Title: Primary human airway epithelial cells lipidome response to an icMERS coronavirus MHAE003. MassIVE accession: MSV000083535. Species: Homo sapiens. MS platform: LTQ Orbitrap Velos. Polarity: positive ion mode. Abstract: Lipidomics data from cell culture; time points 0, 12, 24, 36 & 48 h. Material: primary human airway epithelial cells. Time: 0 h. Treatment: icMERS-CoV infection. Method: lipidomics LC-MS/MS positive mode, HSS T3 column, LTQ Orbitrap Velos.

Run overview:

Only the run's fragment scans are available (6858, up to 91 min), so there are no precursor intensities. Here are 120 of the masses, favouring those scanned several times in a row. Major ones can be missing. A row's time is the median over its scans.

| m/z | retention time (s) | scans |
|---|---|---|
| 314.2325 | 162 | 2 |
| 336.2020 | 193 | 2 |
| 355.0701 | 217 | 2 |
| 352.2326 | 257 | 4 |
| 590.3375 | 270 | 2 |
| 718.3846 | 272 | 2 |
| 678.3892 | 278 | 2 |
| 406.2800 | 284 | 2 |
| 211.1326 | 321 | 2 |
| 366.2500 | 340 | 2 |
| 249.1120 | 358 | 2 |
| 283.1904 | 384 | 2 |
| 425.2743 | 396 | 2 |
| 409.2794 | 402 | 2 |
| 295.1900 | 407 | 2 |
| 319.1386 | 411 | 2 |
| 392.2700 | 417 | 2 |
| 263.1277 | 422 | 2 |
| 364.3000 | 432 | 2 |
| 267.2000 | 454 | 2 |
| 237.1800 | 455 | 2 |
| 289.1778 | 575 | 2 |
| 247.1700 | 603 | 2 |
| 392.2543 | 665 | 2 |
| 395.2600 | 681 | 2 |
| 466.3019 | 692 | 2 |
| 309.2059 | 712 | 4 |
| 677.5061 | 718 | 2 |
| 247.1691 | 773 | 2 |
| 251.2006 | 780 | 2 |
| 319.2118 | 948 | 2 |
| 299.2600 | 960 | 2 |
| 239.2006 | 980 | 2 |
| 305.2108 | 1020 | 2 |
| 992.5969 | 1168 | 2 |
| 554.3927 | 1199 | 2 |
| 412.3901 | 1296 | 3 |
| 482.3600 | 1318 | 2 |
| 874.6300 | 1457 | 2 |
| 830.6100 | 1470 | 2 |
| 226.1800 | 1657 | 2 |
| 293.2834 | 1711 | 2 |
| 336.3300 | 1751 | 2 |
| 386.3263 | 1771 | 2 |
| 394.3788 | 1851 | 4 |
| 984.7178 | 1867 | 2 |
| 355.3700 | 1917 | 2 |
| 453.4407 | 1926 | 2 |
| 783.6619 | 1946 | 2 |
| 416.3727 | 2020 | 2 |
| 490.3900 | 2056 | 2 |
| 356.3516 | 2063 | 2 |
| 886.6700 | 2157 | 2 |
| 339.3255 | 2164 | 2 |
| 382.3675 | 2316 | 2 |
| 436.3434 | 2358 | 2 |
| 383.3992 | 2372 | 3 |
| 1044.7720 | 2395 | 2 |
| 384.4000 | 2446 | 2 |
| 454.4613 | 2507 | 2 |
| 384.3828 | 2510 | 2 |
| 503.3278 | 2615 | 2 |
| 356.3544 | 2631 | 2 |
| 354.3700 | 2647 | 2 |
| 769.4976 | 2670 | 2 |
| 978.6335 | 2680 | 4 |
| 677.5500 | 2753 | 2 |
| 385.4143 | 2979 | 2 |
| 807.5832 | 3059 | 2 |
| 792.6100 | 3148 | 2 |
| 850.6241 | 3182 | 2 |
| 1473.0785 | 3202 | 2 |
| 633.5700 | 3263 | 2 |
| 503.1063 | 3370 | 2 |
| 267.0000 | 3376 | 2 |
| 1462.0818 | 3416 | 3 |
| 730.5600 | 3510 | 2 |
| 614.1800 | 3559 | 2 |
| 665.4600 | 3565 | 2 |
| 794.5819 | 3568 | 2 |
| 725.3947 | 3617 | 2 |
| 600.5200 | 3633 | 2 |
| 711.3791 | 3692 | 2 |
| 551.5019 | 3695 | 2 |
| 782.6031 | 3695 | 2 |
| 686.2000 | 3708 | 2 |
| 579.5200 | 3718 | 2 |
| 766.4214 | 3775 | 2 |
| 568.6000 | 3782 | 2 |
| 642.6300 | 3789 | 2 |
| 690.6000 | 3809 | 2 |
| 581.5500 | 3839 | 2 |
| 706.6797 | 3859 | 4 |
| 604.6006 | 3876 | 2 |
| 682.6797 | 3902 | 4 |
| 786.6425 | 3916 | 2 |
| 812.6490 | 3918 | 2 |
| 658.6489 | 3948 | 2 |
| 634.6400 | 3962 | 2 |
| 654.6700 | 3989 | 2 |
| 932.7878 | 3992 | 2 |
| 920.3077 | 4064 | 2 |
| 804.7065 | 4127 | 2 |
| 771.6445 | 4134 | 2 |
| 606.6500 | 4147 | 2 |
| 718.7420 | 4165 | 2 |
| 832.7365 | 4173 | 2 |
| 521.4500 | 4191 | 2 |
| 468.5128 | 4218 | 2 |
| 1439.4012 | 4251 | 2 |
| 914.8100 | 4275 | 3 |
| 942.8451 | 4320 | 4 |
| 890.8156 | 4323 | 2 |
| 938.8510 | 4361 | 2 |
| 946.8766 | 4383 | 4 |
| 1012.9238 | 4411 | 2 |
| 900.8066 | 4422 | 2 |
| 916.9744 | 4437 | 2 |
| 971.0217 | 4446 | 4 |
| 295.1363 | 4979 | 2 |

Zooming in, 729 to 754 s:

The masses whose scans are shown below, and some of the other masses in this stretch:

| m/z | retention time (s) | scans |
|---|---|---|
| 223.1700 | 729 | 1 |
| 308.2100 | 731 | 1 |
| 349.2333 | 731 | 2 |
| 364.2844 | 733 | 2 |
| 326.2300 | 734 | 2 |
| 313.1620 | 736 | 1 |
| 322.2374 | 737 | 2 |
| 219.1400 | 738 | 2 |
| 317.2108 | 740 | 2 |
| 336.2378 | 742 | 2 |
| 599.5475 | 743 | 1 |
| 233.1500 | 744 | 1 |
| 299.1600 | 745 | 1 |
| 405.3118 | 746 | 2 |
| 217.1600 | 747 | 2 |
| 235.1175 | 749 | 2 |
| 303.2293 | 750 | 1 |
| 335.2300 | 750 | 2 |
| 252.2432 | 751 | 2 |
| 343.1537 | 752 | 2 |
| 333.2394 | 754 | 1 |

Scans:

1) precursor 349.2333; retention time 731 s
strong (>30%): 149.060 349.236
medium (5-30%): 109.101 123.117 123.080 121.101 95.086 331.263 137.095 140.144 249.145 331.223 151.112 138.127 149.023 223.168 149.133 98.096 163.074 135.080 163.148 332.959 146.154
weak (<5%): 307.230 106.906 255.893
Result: Formula candidates: C16H33N2O6+, score 0.87. The first would be C16H32N2O6 as [M+H]+. If C16H33N2O6+: fragment formulas: 331.223 C16H31N2O5+, 249.145 C10H21N2O5+, 223.168 C14H23O2+, 163.148 C12H19+, 151.112 C10H15O+, 149.133 C11H17+, 149.060 C9H9O2+, 149.023 C8H5O3+, 146.154 C8H20NO+, 140.144 C9H18N+, 138.127 C9H16N+, 137.095 C9H13O+, 135.080 C9H11O+, 123.117 C9H15+, 123.080 C8H11O+, 121.101 C9H13+, 109.101 C8H13+, 98.096 C6H12N+, 95.086 C7H11+.

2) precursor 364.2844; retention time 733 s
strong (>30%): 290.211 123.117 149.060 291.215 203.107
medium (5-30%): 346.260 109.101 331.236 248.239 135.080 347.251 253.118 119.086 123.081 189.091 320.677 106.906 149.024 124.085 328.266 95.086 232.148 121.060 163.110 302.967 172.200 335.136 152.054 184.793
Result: Ion formula probably C22H38NO3+. A better scan would help confirm this. Estimated probability 0.82.
Fragment ions: 95.086: C7H11+; 109.101: C8H13+; 119.086: C9H11+; 123.081: C8H11O+; 123.117: C9H15+; 135.080: C9H11O+; 149.060: C9H9O2+; 189.091: C12H13O2+; 290.211: C18H28NO2+

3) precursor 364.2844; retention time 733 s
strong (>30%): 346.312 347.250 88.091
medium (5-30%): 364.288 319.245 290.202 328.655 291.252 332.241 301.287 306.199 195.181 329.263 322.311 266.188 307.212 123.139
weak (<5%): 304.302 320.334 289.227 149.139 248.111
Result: Ion formula probably C22H38NO3+. Some main peaks are unassigned, so the spectrum may be mixed.

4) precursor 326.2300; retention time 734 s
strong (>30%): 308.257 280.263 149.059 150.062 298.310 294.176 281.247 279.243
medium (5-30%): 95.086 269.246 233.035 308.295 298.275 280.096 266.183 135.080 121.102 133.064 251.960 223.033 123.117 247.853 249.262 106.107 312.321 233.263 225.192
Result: Fragments with one fitting formula: 123.117 C9H15+, 121.102 C9H13+, 95.086 C7H11+.

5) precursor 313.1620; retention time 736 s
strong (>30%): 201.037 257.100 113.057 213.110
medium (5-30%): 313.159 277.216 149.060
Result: Ion C14H26NaO6+, likely [M+Na]+ of C14H26O6; structure open. Estimated probability 0.74.
Fragment ions: 113.057: C4H10NaO2+; 149.060: C9H9O2+; 201.037: C6H10NaO6+; 213.110: C9H18NaO4+; 257.100: C10H18NaO6+; 313.159: precursor
Possible structures for C14H26O6 [M+Na]+ (probability): 14% CC(C)(C)OC(=O)OCCCCOC(=O)OC(C)(C)C (in silico); 86% something else

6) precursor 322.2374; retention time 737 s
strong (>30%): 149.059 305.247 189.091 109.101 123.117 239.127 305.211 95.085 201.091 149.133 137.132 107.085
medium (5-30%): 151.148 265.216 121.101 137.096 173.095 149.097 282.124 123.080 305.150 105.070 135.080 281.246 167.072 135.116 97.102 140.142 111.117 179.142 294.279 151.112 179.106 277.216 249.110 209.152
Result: Ion formula probably C19H32NO3+. A better scan would help confirm this. Estimated probability 0.80.
Fragment ions: 95.085: C7H11+; 97.102: C7H13+; 105.070: C8H9+; 107.085: C8H11+; 109.101: C8H13+; 111.117: C8H15+; 121.101: C9H13+; 123.080: C8H11O+; 123.117: C9H15+; 135.080: C9H11O+; 135.116: C10H15+; 137.096: C9H13O+; 137.132: C10H17+; 149.059: C9H9O2+; 149.097: C10H13O+; 149.133: C11H17+; 151.112: C10H15O+; 151.148: C11H19+; 173.095: C12H13O+; 179.106: C11H15O2+; 179.142: C12H19O+; 209.152: C13H21O2+; 265.216: C17H29O2+; 277.216: C18H29O2+; 305.211: C19H29O3+

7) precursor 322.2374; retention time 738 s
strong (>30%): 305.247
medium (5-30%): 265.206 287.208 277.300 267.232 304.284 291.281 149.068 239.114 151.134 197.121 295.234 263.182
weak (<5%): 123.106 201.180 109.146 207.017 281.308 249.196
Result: Ion formula probably C19H32NO3+. Some main peaks are unassigned, so the spectrum may be mixed.

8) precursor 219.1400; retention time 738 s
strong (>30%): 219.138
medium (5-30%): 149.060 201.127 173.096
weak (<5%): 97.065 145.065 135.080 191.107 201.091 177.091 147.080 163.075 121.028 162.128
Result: Ion C14H19O2+, likely [M+H]+ of C14H18O2; structure open. Estimated probability 0.75.
Fragment ions: 97.065: C6H9O+; 121.028: C7H5O2+; 135.080: C9H11O+; 145.065: C10H9O+; 147.080: C10H11O+; 149.060: C9H9O2+; 163.075: C10H11O2+; 173.096: C12H13O+; 177.091: C11H13O2+; 191.107: C12H15O2+; 201.127: C14H17O+; 219.138: precursor

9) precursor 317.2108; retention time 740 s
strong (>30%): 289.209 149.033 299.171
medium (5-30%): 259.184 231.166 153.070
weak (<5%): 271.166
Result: Ion formula C20H29O3+; adduct and structure open. A better scan would help confirm this. Some main peaks are unassigned, so the spectrum may be mixed.

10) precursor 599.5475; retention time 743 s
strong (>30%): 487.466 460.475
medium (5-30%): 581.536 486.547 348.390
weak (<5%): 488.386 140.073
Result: Ion formula probably C35H67N8+. A better scan would help confirm this.

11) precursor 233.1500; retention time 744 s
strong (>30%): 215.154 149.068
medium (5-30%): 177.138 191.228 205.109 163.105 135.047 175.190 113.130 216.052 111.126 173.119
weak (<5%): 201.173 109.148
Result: Ion formula probably C13H22NaO2+. This ion alone may not settle the call. Some main peaks are unassigned, so the spectrum may be mixed.

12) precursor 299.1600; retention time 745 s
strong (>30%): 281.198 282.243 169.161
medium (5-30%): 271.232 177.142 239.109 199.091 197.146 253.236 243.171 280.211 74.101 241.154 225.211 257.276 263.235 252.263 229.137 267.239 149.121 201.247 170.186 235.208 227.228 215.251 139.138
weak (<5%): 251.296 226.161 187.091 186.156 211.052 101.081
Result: Ion formula probably C17H24NaO3+. This ion alone may not settle the call. Some main peaks are unassigned, so the spectrum may be mixed.

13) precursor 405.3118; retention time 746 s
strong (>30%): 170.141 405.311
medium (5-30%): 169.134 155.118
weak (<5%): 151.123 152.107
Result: Formula candidates: C24H41N2O3+, score 0.37.

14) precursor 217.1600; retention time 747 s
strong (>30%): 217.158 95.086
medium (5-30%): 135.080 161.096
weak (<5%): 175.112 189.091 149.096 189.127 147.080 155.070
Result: Ion C15H21O+, likely [M+H]+ of C15H20O; structure open. Estimated probability 0.85.
Fragment ions: 95.086: C7H11+; 135.080: C9H11O+; 147.080: C10H11O+; 149.096: C10H13O+; 161.096: C11H13O+; 175.112: C12H15O+; 189.127: C13H17O+; 217.158: precursor

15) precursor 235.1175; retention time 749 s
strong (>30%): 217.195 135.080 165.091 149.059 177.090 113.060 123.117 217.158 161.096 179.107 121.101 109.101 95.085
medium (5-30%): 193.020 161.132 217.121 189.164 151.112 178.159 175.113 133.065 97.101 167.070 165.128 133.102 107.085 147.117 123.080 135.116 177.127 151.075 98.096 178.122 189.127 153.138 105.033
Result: Fragments with one fitting formula: 98.096 C6H12N+, 97.101 C7H13+, 95.085 C7H11+.

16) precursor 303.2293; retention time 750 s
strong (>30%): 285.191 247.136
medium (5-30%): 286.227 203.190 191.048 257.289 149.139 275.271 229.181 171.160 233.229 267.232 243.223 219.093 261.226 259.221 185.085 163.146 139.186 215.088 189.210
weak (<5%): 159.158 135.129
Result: Ion formula probably C18H32NaO2+. This ion alone may not settle the call. Some main peaks are unassigned, so the spectrum may be mixed.

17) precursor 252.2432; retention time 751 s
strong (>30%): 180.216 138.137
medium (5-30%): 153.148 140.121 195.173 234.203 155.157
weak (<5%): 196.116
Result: Ion formula C15H30N3+; adduct and structure open. A better scan would help confirm this. Some main peaks are unassigned, so the spectrum may be mixed.

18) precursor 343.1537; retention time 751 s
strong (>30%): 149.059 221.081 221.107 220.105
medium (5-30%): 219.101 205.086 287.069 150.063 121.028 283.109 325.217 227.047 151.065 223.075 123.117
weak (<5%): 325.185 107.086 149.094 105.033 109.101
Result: Probably not a sample metabolite as such: calcium adduct ion, CaC14H27N2O5+. Estimated probability 0.51.

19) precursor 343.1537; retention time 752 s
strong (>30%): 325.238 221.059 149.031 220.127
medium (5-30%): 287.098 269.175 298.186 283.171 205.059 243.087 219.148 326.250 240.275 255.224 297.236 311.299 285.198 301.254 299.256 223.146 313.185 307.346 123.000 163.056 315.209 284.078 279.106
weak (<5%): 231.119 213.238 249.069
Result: Ion formula probably C20H23O5+. A better scan would help confirm this. Some main peaks are unassigned, so the spectrum may be mixed.

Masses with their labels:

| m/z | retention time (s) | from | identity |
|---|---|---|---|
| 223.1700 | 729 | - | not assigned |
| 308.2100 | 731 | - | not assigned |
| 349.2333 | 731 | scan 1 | not assigned |
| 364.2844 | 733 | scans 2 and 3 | tentatively C22H38NO3+ |
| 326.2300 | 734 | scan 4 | not assigned |
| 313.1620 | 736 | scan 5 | probably C14H26O6 [M+Na]+ |
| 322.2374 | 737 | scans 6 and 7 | tentatively C19H32NO3+ |
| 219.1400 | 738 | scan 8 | probably C14H18O2 [M+H]+ |
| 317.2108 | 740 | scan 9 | probably C20H29O3+ (the spectrum may be mixed) |
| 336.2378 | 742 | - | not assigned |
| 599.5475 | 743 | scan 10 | tentatively C35H67N8+ |
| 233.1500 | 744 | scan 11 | tentatively C13H22NaO2+ (the spectrum may be mixed) |
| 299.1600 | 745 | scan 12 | tentatively C17H24NaO3+ (the spectrum may be mixed) |
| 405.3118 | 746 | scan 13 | not assigned |
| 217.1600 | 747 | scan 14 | probably C15H20O [M+H]+ |
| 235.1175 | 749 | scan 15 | not assigned |
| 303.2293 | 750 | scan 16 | tentatively C18H32NaO2+ (the spectrum may be mixed) |
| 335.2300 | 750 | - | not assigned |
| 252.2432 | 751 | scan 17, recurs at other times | probably C15H30N3+ (the spectrum may be mixed) (perhaps background, or a peak's tail) |
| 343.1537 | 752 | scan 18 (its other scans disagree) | probably a calcium adduct ion |
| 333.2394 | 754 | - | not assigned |